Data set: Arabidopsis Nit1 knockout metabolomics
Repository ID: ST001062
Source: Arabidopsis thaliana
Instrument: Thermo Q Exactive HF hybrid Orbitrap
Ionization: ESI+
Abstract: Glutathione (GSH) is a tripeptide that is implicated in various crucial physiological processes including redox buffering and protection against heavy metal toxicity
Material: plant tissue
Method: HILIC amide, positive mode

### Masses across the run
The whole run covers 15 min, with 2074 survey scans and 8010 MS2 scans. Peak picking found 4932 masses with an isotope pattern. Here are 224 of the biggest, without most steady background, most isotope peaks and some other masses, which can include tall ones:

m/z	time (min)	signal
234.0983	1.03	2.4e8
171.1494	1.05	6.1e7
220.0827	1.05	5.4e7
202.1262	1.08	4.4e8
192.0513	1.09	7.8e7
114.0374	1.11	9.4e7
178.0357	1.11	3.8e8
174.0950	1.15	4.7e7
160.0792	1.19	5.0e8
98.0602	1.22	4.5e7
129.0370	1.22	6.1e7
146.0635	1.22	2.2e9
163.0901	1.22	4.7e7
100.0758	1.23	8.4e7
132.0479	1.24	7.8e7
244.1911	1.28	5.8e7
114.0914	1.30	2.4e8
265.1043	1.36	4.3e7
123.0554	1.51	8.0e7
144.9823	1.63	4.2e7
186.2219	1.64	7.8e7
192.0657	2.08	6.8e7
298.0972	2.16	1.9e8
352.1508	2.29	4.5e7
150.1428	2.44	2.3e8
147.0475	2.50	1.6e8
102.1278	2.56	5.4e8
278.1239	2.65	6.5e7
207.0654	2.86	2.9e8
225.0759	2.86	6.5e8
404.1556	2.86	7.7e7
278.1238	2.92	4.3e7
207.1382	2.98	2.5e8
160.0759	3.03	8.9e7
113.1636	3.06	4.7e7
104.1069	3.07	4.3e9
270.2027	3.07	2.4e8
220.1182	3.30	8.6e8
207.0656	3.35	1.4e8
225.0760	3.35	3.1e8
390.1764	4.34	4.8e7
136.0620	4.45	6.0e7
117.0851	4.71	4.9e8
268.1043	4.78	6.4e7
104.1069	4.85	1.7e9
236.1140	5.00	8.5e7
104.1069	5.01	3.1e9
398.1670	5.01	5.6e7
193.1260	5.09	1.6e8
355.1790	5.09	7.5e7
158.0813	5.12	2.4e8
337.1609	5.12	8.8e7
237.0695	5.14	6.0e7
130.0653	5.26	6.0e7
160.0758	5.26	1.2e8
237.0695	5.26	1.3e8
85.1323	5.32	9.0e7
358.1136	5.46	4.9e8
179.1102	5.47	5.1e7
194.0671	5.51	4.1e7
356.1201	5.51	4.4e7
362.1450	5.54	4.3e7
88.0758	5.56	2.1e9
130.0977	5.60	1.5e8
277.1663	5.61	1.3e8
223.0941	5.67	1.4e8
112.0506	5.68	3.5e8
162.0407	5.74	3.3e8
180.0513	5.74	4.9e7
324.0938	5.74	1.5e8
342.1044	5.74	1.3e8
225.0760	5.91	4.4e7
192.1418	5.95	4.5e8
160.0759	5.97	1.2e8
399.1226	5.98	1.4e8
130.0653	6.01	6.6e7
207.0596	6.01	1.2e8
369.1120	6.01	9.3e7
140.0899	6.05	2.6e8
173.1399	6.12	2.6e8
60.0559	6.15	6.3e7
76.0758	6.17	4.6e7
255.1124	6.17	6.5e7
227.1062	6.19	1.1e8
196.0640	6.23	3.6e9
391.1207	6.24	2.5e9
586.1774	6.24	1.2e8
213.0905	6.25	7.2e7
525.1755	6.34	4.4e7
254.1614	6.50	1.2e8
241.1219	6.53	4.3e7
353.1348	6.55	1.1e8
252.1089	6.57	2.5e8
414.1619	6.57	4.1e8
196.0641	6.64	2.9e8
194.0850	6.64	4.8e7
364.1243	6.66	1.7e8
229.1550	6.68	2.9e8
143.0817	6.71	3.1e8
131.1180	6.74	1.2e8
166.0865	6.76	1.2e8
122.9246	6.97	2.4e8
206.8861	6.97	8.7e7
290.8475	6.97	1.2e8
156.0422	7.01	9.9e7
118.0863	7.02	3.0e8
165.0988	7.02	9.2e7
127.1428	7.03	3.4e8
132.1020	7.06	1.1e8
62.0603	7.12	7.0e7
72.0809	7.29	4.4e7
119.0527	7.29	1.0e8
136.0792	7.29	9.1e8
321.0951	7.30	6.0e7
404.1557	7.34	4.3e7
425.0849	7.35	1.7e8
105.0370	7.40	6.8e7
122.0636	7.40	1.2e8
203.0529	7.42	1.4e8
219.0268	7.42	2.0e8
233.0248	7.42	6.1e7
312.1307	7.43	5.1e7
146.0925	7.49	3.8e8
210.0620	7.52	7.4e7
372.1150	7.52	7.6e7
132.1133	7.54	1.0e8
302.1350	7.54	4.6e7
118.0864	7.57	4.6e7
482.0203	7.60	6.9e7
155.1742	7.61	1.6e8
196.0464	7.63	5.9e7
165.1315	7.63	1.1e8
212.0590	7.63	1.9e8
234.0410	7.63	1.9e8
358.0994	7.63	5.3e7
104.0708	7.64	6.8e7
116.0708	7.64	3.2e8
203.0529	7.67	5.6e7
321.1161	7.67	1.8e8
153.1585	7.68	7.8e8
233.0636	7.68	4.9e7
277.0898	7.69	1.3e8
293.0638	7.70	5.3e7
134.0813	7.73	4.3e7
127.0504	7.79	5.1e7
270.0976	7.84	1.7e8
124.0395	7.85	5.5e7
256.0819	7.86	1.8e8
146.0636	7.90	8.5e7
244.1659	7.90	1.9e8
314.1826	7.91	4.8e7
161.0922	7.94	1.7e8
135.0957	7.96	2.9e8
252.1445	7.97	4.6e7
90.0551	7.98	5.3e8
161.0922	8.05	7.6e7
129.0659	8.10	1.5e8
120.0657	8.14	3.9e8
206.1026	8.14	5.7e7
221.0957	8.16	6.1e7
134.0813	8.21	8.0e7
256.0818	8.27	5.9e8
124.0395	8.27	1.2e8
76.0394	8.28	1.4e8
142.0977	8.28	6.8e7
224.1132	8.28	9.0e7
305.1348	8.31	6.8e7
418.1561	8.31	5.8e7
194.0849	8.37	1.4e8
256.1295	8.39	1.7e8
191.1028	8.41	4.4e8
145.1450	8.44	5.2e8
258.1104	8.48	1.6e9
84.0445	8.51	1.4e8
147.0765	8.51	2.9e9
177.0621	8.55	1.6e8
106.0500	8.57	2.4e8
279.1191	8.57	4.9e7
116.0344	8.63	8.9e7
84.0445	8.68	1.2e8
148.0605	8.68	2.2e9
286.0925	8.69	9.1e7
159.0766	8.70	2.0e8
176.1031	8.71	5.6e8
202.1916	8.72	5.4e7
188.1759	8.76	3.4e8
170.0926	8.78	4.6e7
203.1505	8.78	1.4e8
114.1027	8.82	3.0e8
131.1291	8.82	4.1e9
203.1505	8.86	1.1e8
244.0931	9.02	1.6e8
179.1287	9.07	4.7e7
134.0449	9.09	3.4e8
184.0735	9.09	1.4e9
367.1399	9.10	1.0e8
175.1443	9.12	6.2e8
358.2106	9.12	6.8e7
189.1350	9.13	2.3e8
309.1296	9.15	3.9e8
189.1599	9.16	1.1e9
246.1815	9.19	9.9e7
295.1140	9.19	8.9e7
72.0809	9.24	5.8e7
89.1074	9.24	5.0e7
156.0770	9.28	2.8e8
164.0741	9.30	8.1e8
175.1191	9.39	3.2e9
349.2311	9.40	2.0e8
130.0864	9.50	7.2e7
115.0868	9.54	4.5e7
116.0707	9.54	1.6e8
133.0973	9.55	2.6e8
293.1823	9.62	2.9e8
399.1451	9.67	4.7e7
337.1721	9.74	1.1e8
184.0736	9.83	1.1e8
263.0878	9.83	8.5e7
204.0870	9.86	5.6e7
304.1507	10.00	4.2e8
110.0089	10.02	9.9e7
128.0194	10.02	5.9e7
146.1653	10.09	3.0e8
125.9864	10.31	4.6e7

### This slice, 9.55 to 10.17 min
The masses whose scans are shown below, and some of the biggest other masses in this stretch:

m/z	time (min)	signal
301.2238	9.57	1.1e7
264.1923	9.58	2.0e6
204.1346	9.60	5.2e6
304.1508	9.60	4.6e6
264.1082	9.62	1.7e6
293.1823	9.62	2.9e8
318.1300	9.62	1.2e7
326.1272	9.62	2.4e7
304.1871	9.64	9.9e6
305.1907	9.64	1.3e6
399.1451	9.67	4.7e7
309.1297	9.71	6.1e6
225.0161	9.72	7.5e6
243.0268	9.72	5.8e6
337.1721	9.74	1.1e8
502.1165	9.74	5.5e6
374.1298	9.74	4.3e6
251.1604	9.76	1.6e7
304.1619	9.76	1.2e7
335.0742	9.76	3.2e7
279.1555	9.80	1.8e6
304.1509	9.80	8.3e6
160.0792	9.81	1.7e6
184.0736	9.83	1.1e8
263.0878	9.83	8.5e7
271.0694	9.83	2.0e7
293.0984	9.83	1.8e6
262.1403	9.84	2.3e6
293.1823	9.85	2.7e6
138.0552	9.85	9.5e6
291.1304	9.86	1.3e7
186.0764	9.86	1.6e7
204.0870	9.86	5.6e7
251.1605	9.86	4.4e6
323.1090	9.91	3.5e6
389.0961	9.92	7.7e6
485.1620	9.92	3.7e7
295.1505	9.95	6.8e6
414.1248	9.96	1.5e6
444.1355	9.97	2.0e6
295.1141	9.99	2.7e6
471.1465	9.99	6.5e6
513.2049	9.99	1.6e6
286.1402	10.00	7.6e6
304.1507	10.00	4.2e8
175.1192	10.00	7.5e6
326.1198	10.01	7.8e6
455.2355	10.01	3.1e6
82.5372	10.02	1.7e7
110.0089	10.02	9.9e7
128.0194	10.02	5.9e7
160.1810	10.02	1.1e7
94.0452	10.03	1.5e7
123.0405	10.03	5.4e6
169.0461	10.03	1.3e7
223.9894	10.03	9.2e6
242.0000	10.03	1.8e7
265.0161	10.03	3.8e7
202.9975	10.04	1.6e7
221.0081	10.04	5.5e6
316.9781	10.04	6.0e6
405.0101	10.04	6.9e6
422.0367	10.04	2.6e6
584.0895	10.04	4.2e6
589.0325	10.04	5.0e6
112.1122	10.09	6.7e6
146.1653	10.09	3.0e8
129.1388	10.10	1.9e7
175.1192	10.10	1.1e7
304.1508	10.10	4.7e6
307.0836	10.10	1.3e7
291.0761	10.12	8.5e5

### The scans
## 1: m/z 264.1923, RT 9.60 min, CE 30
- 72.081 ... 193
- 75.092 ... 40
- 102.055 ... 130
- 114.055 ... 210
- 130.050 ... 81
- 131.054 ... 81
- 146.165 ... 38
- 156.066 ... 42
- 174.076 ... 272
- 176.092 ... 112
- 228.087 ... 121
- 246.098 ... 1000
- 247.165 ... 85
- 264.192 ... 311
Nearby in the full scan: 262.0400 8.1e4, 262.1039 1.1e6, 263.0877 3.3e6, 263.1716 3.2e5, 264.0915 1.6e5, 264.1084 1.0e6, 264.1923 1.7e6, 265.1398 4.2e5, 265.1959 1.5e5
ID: Best ion formula, uncertain: C11H26N3O4+. Another ion of the same compound would help confirm this. Much of the strong signal is not assigned to this ion.

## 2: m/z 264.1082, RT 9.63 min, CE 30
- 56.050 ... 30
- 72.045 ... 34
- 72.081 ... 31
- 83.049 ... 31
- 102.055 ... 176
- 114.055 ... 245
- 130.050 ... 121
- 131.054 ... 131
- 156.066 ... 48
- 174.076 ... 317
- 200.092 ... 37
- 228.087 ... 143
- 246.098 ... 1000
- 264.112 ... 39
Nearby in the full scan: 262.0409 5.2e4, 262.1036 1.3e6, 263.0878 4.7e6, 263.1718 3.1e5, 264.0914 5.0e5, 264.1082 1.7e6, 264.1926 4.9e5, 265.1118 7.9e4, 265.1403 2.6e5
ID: C10H18NO7+; most likely C10H17NO7 as [M+H]+. No structure assigned.
Structure candidates for C10H17NO7 [M+H]+, most likely first:
- O=C(O)C1CCN1CC1(O)OC(CO)C(O)C1O (in silico), p=8%
- O=C(O)C1CCN1CC1(O)OCC(O)C(O)C1O (in silico), p=3%
- other, p=89%
Peak formulas, by exact mass:
- 102.055 = C4H8NO2+
- 114.055 = C5H8NO2+
- 130.050 = C5H8NO3+
- 156.066 = C7H10NO3+
- 174.076 = C7H12NO4+ (loss of C3H6O3)
- 228.087 = C10H14NO5+ (loss of 2 H2O)
- 246.098 = C10H16NO6+ (loss of H2O)

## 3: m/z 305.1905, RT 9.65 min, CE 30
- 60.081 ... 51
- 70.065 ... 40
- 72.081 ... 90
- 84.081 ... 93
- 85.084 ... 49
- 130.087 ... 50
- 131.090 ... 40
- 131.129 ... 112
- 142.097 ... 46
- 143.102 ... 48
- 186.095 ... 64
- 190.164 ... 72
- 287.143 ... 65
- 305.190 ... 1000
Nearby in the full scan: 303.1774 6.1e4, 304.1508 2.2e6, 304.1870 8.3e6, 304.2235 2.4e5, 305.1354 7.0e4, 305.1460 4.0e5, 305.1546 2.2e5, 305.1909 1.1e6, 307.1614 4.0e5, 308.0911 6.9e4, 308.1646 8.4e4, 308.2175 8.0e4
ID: Best ion formula, uncertain: C13H26N3O5+. What was isolated is the M+1 isotope of that ion.

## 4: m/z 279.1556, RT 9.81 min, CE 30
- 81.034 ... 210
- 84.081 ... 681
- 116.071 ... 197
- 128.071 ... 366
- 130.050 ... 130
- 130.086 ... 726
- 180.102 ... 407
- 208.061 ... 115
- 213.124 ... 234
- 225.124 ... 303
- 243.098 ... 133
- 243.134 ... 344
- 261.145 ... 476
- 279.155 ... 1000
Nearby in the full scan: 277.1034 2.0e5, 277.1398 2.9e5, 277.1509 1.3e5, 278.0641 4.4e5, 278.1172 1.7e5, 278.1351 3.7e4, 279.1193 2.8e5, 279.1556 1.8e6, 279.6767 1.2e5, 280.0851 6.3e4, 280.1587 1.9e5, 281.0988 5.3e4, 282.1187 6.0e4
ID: Tentatively NC(CCCCNCC(=O)C(O)C(O)CO)C(=O)O or a related isomer (C11H22N2O6, [M+H]+). Likely class: Carboxylic acids and derivatives.
Structure candidates for C11H22N2O6 [M+H]+, most likely first:
- NC(CCCCNCC(=O)C(O)C(O)CO)C(=O)O, p=37%
- NC(CCCCNCC1(O)OCC(O)C1O)C(=O)O, p=5%
- other, p=58%
Peak formulas, by exact mass:
- 81.034 = C5H5O+
- 84.081 = C5H10N+
- 116.071 = C5H10NO2+
- 128.071 = C6H10NO2+
- 130.050 = C5H8NO3+
- 130.086 = C6H12NO2+
- 180.102 = C10H14NO2+
- 213.124 = C10H17N2O3+
- 225.124 = C11H17N2O3+ (loss of 3 H2O)
- 243.134 = C11H19N2O4+ (loss of 2 H2O)
- 261.145 = C11H21N2O5+ (loss of H2O)
- 279.155 = C11H23N2O6+ (precursor)

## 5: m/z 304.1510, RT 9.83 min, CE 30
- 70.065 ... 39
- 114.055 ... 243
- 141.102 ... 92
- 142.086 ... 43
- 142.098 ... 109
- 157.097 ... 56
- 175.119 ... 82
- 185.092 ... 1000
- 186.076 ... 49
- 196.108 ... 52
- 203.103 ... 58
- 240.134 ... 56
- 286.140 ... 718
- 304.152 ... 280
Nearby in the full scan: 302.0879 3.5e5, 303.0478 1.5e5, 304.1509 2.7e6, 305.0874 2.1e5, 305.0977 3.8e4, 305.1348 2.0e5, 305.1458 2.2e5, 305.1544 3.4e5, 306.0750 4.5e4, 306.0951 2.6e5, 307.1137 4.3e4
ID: Likely Nicotianamine, NC(CCNC(CCN1CCC1C(=O)O)C(=O)O)C(=O)O (C12H21N3O6, [M+H]+). Likely class: Carboxylic acids and derivatives.
Structure candidates for C12H21N3O6 [M+H]+, most likely first:
- Nicotianamine, NC(CCNC(CCN1CCC1C(=O)O)C(=O)O)C(=O)O, p=76%
- other, p=24%
Peak formulas, by exact mass:
- 114.055 = C5H8NO2+ (*CN1CCC1C(=O)O)
- 141.102 = C7H13N2O+
- 142.086 = C7H12NO2+
- 142.098 = C6H12N3O+
- 157.097 = C7H13N2O2+
- 185.092 = C8H13N2O3+
- 186.076 = C8H12NO4+ (*C(CCN1CCC1C(=O)O)C(=O)O)
- 196.108 = C9H14N3O2+
- 203.103 = C8H15N2O4+
- 240.134 = C11H18N3O3+ (loss of CH2O2 + H2O)
- 286.140 = C12H20N3O5+ (loss of H2O)
- 304.152 = C12H22N3O6+ (precursor)

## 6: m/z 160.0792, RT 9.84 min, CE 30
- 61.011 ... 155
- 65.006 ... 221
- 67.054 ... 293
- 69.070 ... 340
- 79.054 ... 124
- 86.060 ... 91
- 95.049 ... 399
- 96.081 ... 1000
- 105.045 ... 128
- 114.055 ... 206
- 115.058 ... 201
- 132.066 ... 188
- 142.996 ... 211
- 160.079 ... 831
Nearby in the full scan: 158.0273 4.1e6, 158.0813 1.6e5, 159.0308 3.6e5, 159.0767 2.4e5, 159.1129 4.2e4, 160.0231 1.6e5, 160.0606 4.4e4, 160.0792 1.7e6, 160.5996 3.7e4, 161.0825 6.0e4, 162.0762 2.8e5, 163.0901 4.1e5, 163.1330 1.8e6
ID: C7H14NOS+; most likely C7H13NOS as [M+H]+. No structure assigned.
Structure candidates for C7H13NOS [M+H]+, most likely first:
- 6-methylsulfinylhexanenitrile, C[S+]([O-])CCCCCC#N, p=61%
- 6-(methylthio)hexanenitrile oxide, CSCCCCCC#[N+][O-], p=7%
- other, p=32%
Peak formulas, by exact mass:
- 61.011 = C2H5S+ (loss of C5H9NO)
- 65.006 = CH5OS+ (loss of C6H9N)
- 67.054 = C5H7+ (loss of C2H7NOS)
- 69.070 = C5H9+ (loss of C2H5NOS)
- 79.054 = C6H7+
- 86.060 = C4H8NO+ (loss of C3H6S)
- 95.049 = C6H7O+
- 96.081 = C6H10N+ (loss of CH4OS)
- 115.058 = C6H11S+ (loss of CH3NO)
- 160.079 = C7H14NOS+ (precursor)

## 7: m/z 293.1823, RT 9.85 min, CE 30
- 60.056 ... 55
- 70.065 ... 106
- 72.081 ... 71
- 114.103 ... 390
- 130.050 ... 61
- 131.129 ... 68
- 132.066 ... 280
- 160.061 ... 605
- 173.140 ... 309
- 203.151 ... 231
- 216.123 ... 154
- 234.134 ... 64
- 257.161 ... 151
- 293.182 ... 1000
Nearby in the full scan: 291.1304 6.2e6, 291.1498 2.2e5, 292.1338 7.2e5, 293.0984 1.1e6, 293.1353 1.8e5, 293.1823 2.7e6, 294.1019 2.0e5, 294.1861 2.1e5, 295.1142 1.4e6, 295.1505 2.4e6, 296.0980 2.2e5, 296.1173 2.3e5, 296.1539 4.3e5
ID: C11H25N4O5+; most likely C11H24N4O5 as [M+H]+. No structure assigned.
Peak formulas, by exact mass:
- 70.065 = C4H8N+
- 72.081 = C4H10N+
- 114.103 = C5H12N3+
- 130.050 = C5H8NO3+
- 131.129 = C5H15N4+
- 132.066 = C5H10NO3+
- 160.061 = C6H10NO4+
- 173.140 = C7H17N4O+
- 203.151 = C8H19N4O2+ (loss of C3H6O3)
- 216.123 = C10H18NO4+ (loss of CH7N3O)
- 234.134 = C10H20NO5+ (loss of CH5N3)
- 257.161 = C11H21N4O3+ (loss of 2 H2O)
- 293.182 = C11H25N4O5+ (precursor)

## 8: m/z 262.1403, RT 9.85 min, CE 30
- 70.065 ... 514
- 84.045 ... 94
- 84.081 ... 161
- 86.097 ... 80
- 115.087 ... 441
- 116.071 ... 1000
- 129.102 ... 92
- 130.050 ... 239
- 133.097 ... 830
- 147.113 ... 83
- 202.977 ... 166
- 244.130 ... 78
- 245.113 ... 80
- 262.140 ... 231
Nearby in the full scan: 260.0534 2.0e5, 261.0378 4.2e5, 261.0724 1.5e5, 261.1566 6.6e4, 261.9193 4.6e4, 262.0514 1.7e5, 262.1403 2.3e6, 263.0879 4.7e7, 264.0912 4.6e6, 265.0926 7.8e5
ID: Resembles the [M+H]+ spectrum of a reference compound (NC(CCCCNC(=O)CCC(N)C(=O)O)C(=O)O, m/z 276.1554); the precursor differs by -CH2. That gives C10H19N3O5 ([M+H]+). Reads as one CH2 fewer (demethylated form or lower homolog). The link is tentative.
Peak formulas, by exact mass:
- 70.065 = C4H8N+
- 84.045 = C4H6NO+
- 84.081 = C5H10N+
- 115.087 = C5H11N2O+
- 116.071 = C5H10NO2+
- 129.102 = C6H13N2O+
- 130.050 = C5H8NO3+
- 133.097 = C5H13N2O2+
- 147.113 = C6H15N2O2+
- 244.130 = C10H18N3O4+ (loss of H2O)
- 245.113 = C10H17N2O5+ (loss of NH3)
- 262.140 = C10H20N3O5+ (precursor)

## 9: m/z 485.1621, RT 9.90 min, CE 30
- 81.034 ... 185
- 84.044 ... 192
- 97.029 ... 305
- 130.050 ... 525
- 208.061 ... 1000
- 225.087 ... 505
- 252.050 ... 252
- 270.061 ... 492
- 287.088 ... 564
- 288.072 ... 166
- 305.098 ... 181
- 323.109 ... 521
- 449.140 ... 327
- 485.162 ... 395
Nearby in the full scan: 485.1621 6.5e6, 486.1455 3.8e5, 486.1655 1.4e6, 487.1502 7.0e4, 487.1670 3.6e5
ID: C17H29N2O14+; most likely C17H28N2O14 as [M+H]+. No structure assigned.
Peak formulas, by exact mass:
- 81.034 = C5H5O+
- 84.044 = C4H6NO+
- 97.029 = C5H5O2+
- 130.050 = C5H8NO3+
- 208.061 = C10H10NO4+
- 225.087 = C10H13N2O4+
- 252.050 = C11H10NO6+
- 287.088 = C11H15N2O7+
- 288.072 = C11H14NO8+
- 305.098 = C11H17N2O8+
- 323.109 = C11H19N2O9+
- 449.140 = C17H25N2O12+ (loss of 2 H2O)
- 485.162 = C17H29N2O14+ (precursor)

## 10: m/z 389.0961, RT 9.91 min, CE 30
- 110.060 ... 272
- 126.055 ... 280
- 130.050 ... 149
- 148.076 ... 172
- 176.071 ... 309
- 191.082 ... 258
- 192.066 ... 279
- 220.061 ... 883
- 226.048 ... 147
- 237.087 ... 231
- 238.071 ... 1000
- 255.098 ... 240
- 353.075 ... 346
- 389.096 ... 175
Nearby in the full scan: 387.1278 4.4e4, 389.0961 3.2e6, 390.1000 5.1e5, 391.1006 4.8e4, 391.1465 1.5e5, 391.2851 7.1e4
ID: C11H22N2O11P+; most likely C11H21N2O11P as [M+H]+. No structure assigned.
Structure candidates for C11H21N2O11P [M+H]+, most likely first:
- NC(=O)CCC(NCC(=O)C(O)C(O)C(O)COP(=O)(O)O)C(=O)O (in silico), p=11%
- NC(=O)CCC(N)C(=O)OCC(=O)C(O)C(O)C(O)COP(=O)(O)O, p=4%
- other, p=85%
Peak formulas, by exact mass:
- 110.060 = C6H8NO+
- 126.055 = C6H8NO2+
- 130.050 = C5H8NO3+
- 148.076 = C9H10NO+
- 176.071 = C10H10NO2+
- 191.082 = C10H11N2O2+
- 192.066 = C10H10NO3+
- 226.048 = C6H13NO6P+
- 353.075 = C11H18N2O9P+ (loss of 2 H2O)
- 389.096 = C11H22N2O11P+ (precursor)

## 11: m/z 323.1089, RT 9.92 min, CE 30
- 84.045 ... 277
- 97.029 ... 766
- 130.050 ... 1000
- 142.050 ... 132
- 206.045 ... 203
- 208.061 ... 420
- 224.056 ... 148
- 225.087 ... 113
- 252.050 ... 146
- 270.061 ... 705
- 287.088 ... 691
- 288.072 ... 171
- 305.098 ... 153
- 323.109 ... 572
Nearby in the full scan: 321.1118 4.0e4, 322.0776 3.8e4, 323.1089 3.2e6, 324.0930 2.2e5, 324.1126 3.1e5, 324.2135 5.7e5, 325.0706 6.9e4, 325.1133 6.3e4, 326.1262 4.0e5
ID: Elutes with scan 9, which has this ion among its fragments, so it may be a piece broken off in the ion source. Without that clue: C11H19N2O9+; most likely C11H18N2O9 as [M+H]+. No structure assigned. Likely class: Carboxylic acids and derivatives.
Peak formulas, by exact mass:
- 84.045 = C4H6NO+
- 97.029 = C5H5O2+
- 130.050 = C5H8NO3+
- 142.050 = C6H8NO3+
- 206.045 = C10H8NO4+
- 208.061 = C10H10NO4+
- 224.056 = C10H10NO5+
- 225.087 = C10H13N2O4+
- 252.050 = C11H10NO6+
- 270.061 = C11H12NO7+ (loss of 2 H2O + NH3)
- 287.088 = C11H15N2O7+ (loss of 2 H2O)
- 288.072 = C11H14NO8+ (loss of H2O + NH3)
- 305.098 = C11H17N2O8+ (loss of H2O)
- 323.109 = C11H19N2O9+ (precursor)

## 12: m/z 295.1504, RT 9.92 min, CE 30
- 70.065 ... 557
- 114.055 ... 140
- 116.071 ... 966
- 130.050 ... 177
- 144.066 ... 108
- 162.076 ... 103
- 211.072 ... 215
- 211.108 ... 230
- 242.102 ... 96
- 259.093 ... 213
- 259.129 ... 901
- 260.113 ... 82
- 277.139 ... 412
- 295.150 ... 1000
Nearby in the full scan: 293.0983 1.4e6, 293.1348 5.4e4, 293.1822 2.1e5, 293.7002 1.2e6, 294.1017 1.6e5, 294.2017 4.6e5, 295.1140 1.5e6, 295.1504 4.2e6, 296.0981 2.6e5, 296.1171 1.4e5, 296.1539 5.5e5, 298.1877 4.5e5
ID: C11H23N2O7+; most likely C11H22N2O7 as [M+H]+. No structure assigned. Likely class: Carboxylic acids and derivatives.
Structure candidates for C11H22N2O7 [M+H]+, most likely first:
- NC(CCCNCC(=O)C(O)C(O)C(O)CO)C(=O)O (in silico), p=11%
- NCCCC(NCC(=O)C(O)C(O)C(O)CO)C(=O)O, p=6%
- other, p=83%
Peak formulas, by exact mass:
- 70.065 = C4H8N+
- 114.055 = C5H8NO2+
- 116.071 = C5H10NO2+
- 130.050 = C5H8NO3+
- 144.066 = C6H10NO3+
- 162.076 = C6H12NO4+
- 211.072 = C9H11N2O4+
- 211.108 = C10H15N2O3+
- 242.102 = C11H16NO5+ (loss of 2 H2O + NH3)
- 259.129 = C11H19N2O5+ (loss of 2 H2O)
- 260.113 = C11H18NO6+ (loss of H2O + NH3)
- 277.139 = C11H21N2O6+ (loss of H2O)
- 295.150 = C11H23N2O7+ (precursor)

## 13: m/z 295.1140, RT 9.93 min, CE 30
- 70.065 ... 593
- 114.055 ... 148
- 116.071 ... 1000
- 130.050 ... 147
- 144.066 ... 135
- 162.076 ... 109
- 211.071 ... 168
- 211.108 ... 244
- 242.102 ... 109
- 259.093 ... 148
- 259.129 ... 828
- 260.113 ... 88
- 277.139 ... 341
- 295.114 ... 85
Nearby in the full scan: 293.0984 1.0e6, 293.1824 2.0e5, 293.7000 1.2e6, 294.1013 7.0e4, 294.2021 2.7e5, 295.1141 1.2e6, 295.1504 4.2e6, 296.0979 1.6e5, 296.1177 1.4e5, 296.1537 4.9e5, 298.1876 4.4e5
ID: C10H19N2O8+; most likely C10H18N2O8 as [M+H]+. No structure assigned.
Peak formulas, by exact mass:
- 70.065 = C4H8N+
- 114.055 = C5H8NO2+
- 116.071 = C5H10NO2+
- 130.050 = C5H8NO3+
- 144.066 = C6H10NO3+
- 162.076 = C6H12NO4+
- 211.071 = C9H11N2O4+
- 259.093 = C10H15N2O6+ (loss of 2 H2O)
- 295.114 = C10H19N2O8+ (precursor)

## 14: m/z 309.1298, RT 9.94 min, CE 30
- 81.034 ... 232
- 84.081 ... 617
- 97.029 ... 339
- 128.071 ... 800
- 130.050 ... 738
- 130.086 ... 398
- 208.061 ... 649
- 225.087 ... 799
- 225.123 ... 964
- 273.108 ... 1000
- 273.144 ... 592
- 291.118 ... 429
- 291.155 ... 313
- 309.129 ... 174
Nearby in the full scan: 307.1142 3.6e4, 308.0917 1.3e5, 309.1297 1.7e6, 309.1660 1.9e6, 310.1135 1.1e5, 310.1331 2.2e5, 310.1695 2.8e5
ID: C11H21N2O8+; most likely C11H20N2O8 as [M+H]+. No structure assigned. Likely class: Carboxylic acids and derivatives.
Structure candidates for C11H20N2O8 [M+H]+, most likely first:
- NC(=O)CCC(NCC(=O)C(O)C(O)C(O)CO)C(=O)O, p=48%
- other, p=52%
Peak formulas, by exact mass:
- 81.034 = C5H5O+
- 84.081 = C5H10N+
- 97.029 = C5H5O2+
- 128.071 = C6H10NO2+
- 130.050 = C5H8NO3+
- 130.086 = C6H12NO2+
- 208.061 = C10H10NO4+
- 225.087 = C10H13N2O4+
- 273.108 = C11H17N2O6+ (loss of 2 H2O)
- 291.118 = C11H19N2O7+ (loss of H2O)
- 309.129 = C11H21N2O8+ (precursor)

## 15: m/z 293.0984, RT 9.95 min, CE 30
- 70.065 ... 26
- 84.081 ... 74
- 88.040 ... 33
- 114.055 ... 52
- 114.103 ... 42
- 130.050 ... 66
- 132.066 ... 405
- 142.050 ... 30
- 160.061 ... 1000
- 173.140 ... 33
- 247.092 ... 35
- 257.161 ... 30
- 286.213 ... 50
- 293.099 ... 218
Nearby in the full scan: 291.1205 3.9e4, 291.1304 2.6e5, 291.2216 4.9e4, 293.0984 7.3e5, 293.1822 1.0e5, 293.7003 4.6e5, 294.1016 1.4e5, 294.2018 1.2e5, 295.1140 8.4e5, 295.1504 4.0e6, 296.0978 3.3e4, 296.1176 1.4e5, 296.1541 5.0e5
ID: C10H16N2O8, seen as [M+H]+. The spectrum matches EDTA, O=C(O)CN(CCN(CC(=O)O)CC(=O)O)CC(=O)O (MSI level 2). (Organic acids and derivatives / Carboxylic acids and derivatives).
Peak formulas, by exact mass:
- 88.040 = C3H6NO2+
- 114.055 = C5H8NO2+
- 132.066 = C5H10NO3+
- 160.061 = C6H10NO4+ (*CCN(CC(=O)O)CC(=O)O)
- 247.092 = C9H15N2O6+ (loss of CH2O2)
- 293.099 = C10H17N2O8+ (precursor)

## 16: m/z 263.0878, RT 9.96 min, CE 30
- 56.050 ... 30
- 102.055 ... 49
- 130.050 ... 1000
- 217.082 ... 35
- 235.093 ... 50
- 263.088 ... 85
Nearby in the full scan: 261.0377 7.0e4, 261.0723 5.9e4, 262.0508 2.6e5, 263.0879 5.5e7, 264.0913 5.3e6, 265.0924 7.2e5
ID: C9H15N2O7+; most likely C9H14N2O7 as [M+H]+. No structure assigned. Likely class: Carboxylic acids and derivatives.
Structure candidates for C9H14N2O7 [M+H]+, most likely first:
- O=CN(CCN(CC(=O)O)CC(=O)O)CC(=O)O (in silico), p=21%
- other, p=79%
Peak formulas, by exact mass:
- 102.055 = C4H8NO2+
- 130.050 = C5H8NO3+
- 235.093 = C8H15N2O6+ (loss of CO)
- 263.088 = C9H15N2O7+ (precursor)

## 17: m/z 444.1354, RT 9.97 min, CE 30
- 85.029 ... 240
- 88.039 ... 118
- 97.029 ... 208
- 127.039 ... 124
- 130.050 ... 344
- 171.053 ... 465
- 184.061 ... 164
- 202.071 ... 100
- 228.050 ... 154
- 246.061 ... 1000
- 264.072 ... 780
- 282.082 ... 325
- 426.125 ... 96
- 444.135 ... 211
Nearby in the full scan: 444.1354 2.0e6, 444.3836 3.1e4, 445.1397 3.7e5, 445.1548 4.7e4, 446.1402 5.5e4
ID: C15H26NO14+; most likely C15H25NO14 as [M+H]+. No structure assigned.
Peak formulas, by exact mass:
- 85.029 = C4H5O2+
- 88.039 = C3H6NO2+
- 97.029 = C5H5O2+
- 127.039 = C6H7O3+
- 130.050 = C5H8NO3+
- 171.053 = C7H9NO4+•
- 184.061 = C8H10NO4+
- 202.071 = C8H12NO5+
- 228.050 = C9H10NO6+
- 246.061 = C9H12NO7+
- 264.072 = C9H14NO8+
- 282.082 = C9H16NO9+
- 426.125 = C15H24NO13+ (loss of H2O)
- 444.135 = C15H26NO14+ (precursor)

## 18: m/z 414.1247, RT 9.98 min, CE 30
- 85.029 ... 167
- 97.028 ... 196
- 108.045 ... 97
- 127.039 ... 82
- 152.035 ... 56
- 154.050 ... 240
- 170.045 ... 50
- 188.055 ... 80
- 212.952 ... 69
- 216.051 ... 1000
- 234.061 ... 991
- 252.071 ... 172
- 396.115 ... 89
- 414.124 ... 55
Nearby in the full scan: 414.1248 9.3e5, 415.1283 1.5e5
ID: C14H24NO13+; most likely C14H23NO13 as [M+H]+. No structure assigned.
Structure candidates for C14H23NO13 [M+H]+, most likely first:
- O=C(O)CNC(=O)C1OC(O)C(O)C(O)C1OC1OC(CO)C(O)C(O)C1O (in silico), p=6%
- O=C(O)CNC(=O)C1OC(O)C(OC2OC(CO)C(O)C(O)C2O)C(O)C1O (in silico), p=5%
- other, p=89%
Peak formulas, by exact mass:
- 85.029 = C4H5O2+
- 97.028 = C5H5O2+
- 108.045 = C6H6NO+
- 127.039 = C6H7O3+
- 152.035 = C7H6NO3+
- 154.050 = C7H8NO3+
- 170.045 = C7H8NO4+
- 188.055 = C7H10NO5+
- 216.051 = C8H10NO6+
- 234.061 = C8H12NO7+
- 252.071 = C8H14NO8+
- 414.124 = C14H24NO13+ (precursor)

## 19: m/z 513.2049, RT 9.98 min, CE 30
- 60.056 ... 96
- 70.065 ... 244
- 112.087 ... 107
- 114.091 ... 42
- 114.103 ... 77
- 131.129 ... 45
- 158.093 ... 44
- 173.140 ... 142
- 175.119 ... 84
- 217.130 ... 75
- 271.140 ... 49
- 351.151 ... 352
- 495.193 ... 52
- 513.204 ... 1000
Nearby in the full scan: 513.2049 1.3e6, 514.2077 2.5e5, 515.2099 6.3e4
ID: C18H33N4O13+; most likely C18H32N4O13 as [M+H]+. No structure assigned.
Peak formulas, by exact mass:
- 70.065 = C4H8N+
- 112.087 = C5H10N3+
- 114.091 = C6H12NO+
- 114.103 = C5H12N3+
- 131.129 = C5H15N4+
- 158.093 = C6H12N3O2+
- 173.140 = C7H17N4O+
- 175.119 = C6H15N4O2+
- 217.130 = C8H17N4O3+
- 271.140 = C11H19N4O4+
- 351.151 = C12H23N4O8+
- 495.193 = C18H31N4O12+ (loss of H2O)
- 513.204 = C18H33N4O13+ (precursor)

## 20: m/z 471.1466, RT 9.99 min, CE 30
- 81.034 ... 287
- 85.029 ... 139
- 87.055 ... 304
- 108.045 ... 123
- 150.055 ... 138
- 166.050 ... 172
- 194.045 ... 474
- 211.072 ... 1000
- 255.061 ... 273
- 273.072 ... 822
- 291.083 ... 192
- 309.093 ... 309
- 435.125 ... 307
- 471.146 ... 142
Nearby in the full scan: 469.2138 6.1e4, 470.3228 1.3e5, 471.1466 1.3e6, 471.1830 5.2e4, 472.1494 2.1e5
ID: C16H27N2O14+; most likely C16H26N2O14 as [M+H]+. No structure assigned.
Peak formulas, by exact mass:
- 81.034 = C5H5O+
- 85.029 = C4H5O2+
- 87.055 = C3H7N2O+
- 108.045 = C6H6NO+
- 150.055 = C8H8NO2+
- 166.050 = C8H8NO3+
- 194.045 = C9H8NO4+
- 211.072 = C9H11N2O4+
- 255.061 = C10H11N2O6+
- 273.072 = C10H13N2O7+
- 291.083 = C10H15N2O8+
- 309.093 = C10H17N2O9+
- 435.125 = C16H23N2O12+ (loss of 2 H2O)
- 471.146 = C16H27N2O14+ (precursor)

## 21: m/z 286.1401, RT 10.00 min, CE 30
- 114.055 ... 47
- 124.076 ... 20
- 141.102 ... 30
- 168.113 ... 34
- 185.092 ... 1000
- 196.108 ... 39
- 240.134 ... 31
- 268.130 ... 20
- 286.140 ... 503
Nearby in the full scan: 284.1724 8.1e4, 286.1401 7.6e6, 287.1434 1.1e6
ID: Ion formula C12H20N3O5+; adduct and structure open. Likely class: Carboxylic acids and derivatives.
Peak formulas, by exact mass:
- 114.055 = C5H8NO2+
- 185.092 = C8H13N2O3+
- 286.140 = C12H20N3O5+ (precursor)

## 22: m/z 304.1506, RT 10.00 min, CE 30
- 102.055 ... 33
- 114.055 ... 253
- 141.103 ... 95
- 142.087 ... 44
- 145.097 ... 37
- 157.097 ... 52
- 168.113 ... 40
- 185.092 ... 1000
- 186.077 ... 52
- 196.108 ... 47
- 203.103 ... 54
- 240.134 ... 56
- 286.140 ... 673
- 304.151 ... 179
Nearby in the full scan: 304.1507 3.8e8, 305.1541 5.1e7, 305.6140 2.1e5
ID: Likely Nicotianamine, NC(CCNC(CCN1CCC1C(=O)O)C(=O)O)C(=O)O (C12H21N3O6, [M+H]+). Likely class: Carboxylic acids and derivatives.
Structure candidates for C12H21N3O6 [M+H]+, most likely first:
- Nicotianamine, NC(CCNC(CCN1CCC1C(=O)O)C(=O)O)C(=O)O, p=76%
- other, p=24%
Peak formulas, by exact mass:
- 114.055 = C5H8NO2+ (*CN1CCC1C(=O)O)
- 141.103 = C7H13N2O+
- 142.087 = C7H12NO2+
- 157.097 = C7H13N2O2+
- 185.092 = C8H13N2O3+
- 186.077 = C8H12NO4+ (*C(CCN1CCC1C(=O)O)C(=O)O)
- 196.108 = C9H14N3O2+
- 203.103 = C8H15N2O4+
- 240.134 = C11H18N3O3+ (loss of CH2O2 + H2O)
- 286.140 = C12H20N3O5+ (loss of H2O)
- 304.151 = C12H22N3O6+ (precursor)

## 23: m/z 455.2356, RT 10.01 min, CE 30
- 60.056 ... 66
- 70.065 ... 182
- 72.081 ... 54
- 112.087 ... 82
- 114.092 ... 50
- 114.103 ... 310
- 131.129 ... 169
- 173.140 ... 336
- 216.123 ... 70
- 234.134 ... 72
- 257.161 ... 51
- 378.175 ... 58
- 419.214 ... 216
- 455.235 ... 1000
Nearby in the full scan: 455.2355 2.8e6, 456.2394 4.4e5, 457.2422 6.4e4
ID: C17H35N4O10+; most likely C17H34N4O10 as [M+H]+. No structure assigned. Likely class: Organooxygen compounds.
Peak formulas, by exact mass:
- 70.065 = C4H8N+
- 72.081 = C4H10N+
- 112.087 = C5H10N3+
- 114.092 = C6H12NO+
- 114.103 = C5H12N3+
- 131.129 = C5H15N4+
- 173.140 = C7H17N4O+
- 216.123 = C10H18NO4+
- 234.134 = C10H20NO5+
- 257.161 = C11H21N4O3+
- 378.175 = C16H28NO9+ (loss of CH7N3O)
- 419.214 = C17H31N4O8+ (loss of 2 H2O)
- 455.235 = C17H35N4O10+ (precursor)

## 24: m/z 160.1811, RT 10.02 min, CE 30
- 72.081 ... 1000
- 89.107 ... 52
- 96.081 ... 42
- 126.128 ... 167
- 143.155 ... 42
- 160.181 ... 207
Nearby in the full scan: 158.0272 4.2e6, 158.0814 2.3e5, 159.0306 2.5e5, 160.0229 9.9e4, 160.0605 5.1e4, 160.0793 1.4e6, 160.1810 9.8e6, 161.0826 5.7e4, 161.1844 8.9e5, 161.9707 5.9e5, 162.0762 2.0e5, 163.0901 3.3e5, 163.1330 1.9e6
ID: Ion formula C8H22N3+; adduct and structure open. Likely class: Organonitrogen compounds.
Peak formulas, by exact mass:
- 72.081 = C4H10N+ (loss of C4H12N2)
- 89.107 = C4H13N2+ (loss of C4H9N)
- 143.155 = C8H19N2+ (loss of NH3)
- 160.181 = C8H22N3+ (precursor)

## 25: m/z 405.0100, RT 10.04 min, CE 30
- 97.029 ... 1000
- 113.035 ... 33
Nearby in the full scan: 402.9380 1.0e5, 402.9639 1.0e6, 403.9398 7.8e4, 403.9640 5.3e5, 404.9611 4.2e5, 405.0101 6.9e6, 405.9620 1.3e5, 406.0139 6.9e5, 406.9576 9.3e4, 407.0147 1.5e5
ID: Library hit: Uridine 5'-diphosphate; C9H14N2O12P2; [M+H]+; O=c1nc(O)ccn1C1OC(COP(=O)(O)OP(=O)(O)O)C(O)C1O. Stereochemistry is not determined. (Nucleosides, nucleotides, and analogues / Pyrimidine nucleotides).
Peak formulas, by exact mass:
- 97.029 = C5H5O2+
- 113.035 = C4H5N2O2+ (*n1ccc(O)nc1=O)

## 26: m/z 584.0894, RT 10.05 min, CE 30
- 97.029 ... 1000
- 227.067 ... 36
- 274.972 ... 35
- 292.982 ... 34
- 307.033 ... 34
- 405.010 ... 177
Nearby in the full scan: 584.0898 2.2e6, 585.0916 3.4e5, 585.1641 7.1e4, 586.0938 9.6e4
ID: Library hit: Uridine diphosphate glucose; C15H24N2O17P2; [M+NH4]+; O=c1nc(O)ccn1C1OC(COP(=O)(O)OP(=O)(O)OC2OC(CO)C(O)C(O)C2O)C(O)C1O. No standard was run, so an isomer is possible. Compound class: Nucleosides, nucleotides, and analogues / Pyrimidine nucleotides.
Peak formulas, by exact mass:
- 97.029 = C5H5O2+
- 227.067 = C9H11N2O5+
- 274.972 = C5H9O9P2+
- 292.982 = C5H11O10P2+
- 307.033 = C9H12N2O8P+
- 405.010 = C9H15N2O12P2+

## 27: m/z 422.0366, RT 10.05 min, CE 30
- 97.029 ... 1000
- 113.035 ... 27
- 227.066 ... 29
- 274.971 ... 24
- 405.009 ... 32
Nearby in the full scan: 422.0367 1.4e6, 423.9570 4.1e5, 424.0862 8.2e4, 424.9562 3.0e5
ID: Appears at about the same time as scan 25, and together they fit one molecule, C9H14N2O12P2, as [M+H]+ there and [M+NH4]+ here. Level 2: Uridine 5'-diphosphate | C9H14N2O12P2 | [M+NH4]+ | O=c1nc(O)ccn1C1OC(COP(=O)(O)OP(=O)(O)O)C(O)C1O. (Pyrimidine nucleotides).
Peak formulas, by exact mass:
- 97.029 = C5H5O2+
- 227.066 = C9H11N2O5+ (*CC1OC(n2ccc(O)nc2=O)C(O)C1O)
- 274.971 = C7H4N2O8P+
- 405.009 = C9H15N2O12P2+ (loss of NH3)

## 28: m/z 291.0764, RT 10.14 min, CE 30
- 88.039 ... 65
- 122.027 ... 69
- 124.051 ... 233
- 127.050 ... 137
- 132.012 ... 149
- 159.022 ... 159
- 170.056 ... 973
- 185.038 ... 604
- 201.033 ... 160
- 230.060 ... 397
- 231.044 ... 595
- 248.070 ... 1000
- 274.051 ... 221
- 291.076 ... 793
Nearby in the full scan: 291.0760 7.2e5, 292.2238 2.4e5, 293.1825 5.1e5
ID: C9H15N4O5S+; most likely C9H14N4O5S as [M+H]+. No structure assigned. Likely class: Carboxylic acids and derivatives.
Peak formulas, by exact mass:
- 88.039 = C3H6NO2+
- 122.027 = C3H8NO2S+
- 124.051 = C5H6N3O+
- 127.050 = C5H7N2O2+
- 132.012 = C4H6NO2S+
- 159.022 = C5H7N2O2S+
- 170.056 = C6H8N3O3+
- 185.038 = C7H9N2O2S+
- 201.033 = C7H9N2O3S+ (loss of C2H6N2O2)
- 230.060 = C8H12N3O3S+ (loss of CH3NO2)
- 231.044 = C8H11N2O4S+ (loss of CH4N2O)
- 248.070 = C8H14N3O4S+ (loss of HNCO)
- 291.076 = C9H15N4O5S+ (precursor)

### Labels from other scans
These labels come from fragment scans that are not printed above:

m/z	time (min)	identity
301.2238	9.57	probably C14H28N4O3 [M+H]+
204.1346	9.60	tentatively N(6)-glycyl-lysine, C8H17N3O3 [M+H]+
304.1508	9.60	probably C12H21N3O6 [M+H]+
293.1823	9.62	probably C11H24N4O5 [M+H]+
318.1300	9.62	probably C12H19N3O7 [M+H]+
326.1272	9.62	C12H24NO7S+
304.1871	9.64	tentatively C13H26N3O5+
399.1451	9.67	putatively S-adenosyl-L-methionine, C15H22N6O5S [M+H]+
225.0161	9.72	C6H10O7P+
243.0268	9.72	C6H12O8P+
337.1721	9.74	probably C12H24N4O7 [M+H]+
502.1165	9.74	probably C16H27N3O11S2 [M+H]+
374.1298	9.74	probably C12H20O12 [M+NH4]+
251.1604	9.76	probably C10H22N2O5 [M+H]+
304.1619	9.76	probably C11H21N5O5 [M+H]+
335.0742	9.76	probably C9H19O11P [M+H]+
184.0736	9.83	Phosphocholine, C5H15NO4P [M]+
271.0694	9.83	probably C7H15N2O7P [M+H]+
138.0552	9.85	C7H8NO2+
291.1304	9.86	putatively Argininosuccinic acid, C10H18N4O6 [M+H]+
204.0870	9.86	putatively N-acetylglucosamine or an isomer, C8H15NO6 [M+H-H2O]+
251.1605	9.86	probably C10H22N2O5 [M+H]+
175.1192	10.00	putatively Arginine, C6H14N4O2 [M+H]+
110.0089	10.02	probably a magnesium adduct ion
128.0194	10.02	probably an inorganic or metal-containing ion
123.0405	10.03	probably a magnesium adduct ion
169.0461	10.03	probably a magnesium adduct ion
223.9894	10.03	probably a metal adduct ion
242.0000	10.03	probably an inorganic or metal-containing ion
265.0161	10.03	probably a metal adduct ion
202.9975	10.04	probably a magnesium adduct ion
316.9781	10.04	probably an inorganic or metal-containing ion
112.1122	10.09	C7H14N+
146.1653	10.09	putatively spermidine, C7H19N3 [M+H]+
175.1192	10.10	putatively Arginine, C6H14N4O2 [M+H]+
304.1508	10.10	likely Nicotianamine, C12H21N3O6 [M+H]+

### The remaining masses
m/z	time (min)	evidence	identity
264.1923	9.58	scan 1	tentatively C11H26N3O4+ (the spectrum may be mixed)
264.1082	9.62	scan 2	probably C10H17NO7 [M+H]+
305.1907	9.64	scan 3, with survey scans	probably an isotope peak of 304.1871
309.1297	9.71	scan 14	probably C11H20N2O8 [M+H]+
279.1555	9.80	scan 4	tentatively NC(CCCCNCC(=O)C(O)C(O)CO)C(=O)O or an isomer, C11H22N2O6 [M+H]+
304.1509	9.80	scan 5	likely Nicotianamine, C12H21N3O6 [M+H]+
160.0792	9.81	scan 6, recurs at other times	probably C7H13NOS [M+H]+ (perhaps background, or a peak's tail)
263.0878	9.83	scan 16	probably C9H14N2O7 [M+H]+
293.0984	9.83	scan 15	putatively EDTA, C10H16N2O8 [M+H]+, usually a lab contaminant
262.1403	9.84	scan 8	probably C10H19N3O5 [M+H]+
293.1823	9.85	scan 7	probably C11H24N4O5 [M+H]+
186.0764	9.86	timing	probably [M+H-2H2O]+ of the molecule that gives 204.0870 (putatively N-acetylglucosamine or an isomer)
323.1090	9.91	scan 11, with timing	C11H19N2O9+, probably an in-source fragment of the molecule that gives 485.1620 (C17H28N2O14)
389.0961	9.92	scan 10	probably C11H21N2O11P [M+H]+
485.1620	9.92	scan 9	probably C17H28N2O14 [M+H]+
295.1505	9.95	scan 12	probably C11H22N2O7 [M+H]+
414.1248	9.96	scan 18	probably C14H23NO13 [M+H]+
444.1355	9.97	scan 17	probably C15H25NO14 [M+H]+
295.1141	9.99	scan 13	probably C10H18N2O8 [M+H]+
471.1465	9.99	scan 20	probably C16H26N2O14 [M+H]+
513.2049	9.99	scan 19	probably C18H32N4O13 [M+H]+
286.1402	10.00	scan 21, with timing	probably [M+H-H2O]+ of the molecule that gives 304.1507 (likely Nicotianamine)
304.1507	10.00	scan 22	likely Nicotianamine, C12H21N3O6 [M+H]+
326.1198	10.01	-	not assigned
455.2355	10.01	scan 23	probably C17H34N4O10 [M+H]+
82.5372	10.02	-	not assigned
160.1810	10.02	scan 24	C8H22N3+
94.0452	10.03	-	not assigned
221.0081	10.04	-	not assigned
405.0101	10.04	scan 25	putatively Uridine 5'-diphosphate, C9H14N2O12P2 [M+H]+
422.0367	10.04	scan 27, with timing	probably [M+NH4]+ of the molecule that gives 405.0101 (putatively Uridine 5'-diphosphate)
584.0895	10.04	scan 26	putatively Uridine diphosphate glucose or an isomer, C15H24N2O17P2 [M+NH4]+
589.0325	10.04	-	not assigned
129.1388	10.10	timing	probably [M+H-NH3]+ of the molecule that gives 146.1653 (putatively spermidine)
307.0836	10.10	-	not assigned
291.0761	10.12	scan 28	probably C9H14N4O5S [M+H]+

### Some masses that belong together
- At 9.86 min, 2 masses probably come from one molecule, putatively N-acetylglucosamine or an isomer (C8H15NO6): 204.0870 [M+H-H2O]+ and 186.0764 [M+H-2H2O]+.
- At 9.92 min, 2 masses probably come from one molecule, C17H28N2O14: 485.1620 [M+H]+ and 323.1090 fragment.
- At 10.00 min, 2 masses probably come from one molecule, likely Nicotianamine (C12H21N3O6): 304.1507 [M+H]+ and 286.1402 [M+H-H2O]+.
- At 10.04 min, 2 masses probably come from one molecule, putatively Uridine 5'-diphosphate (C9H14N2O12P2): 405.0101 [M+H]+ and 422.0367 [M+NH4]+.
- At 10.09 min, 2 masses probably come from one molecule, putatively spermidine (C7H19N3): 146.1653 [M+H]+ and 129.1388 [M+H-NH3]+.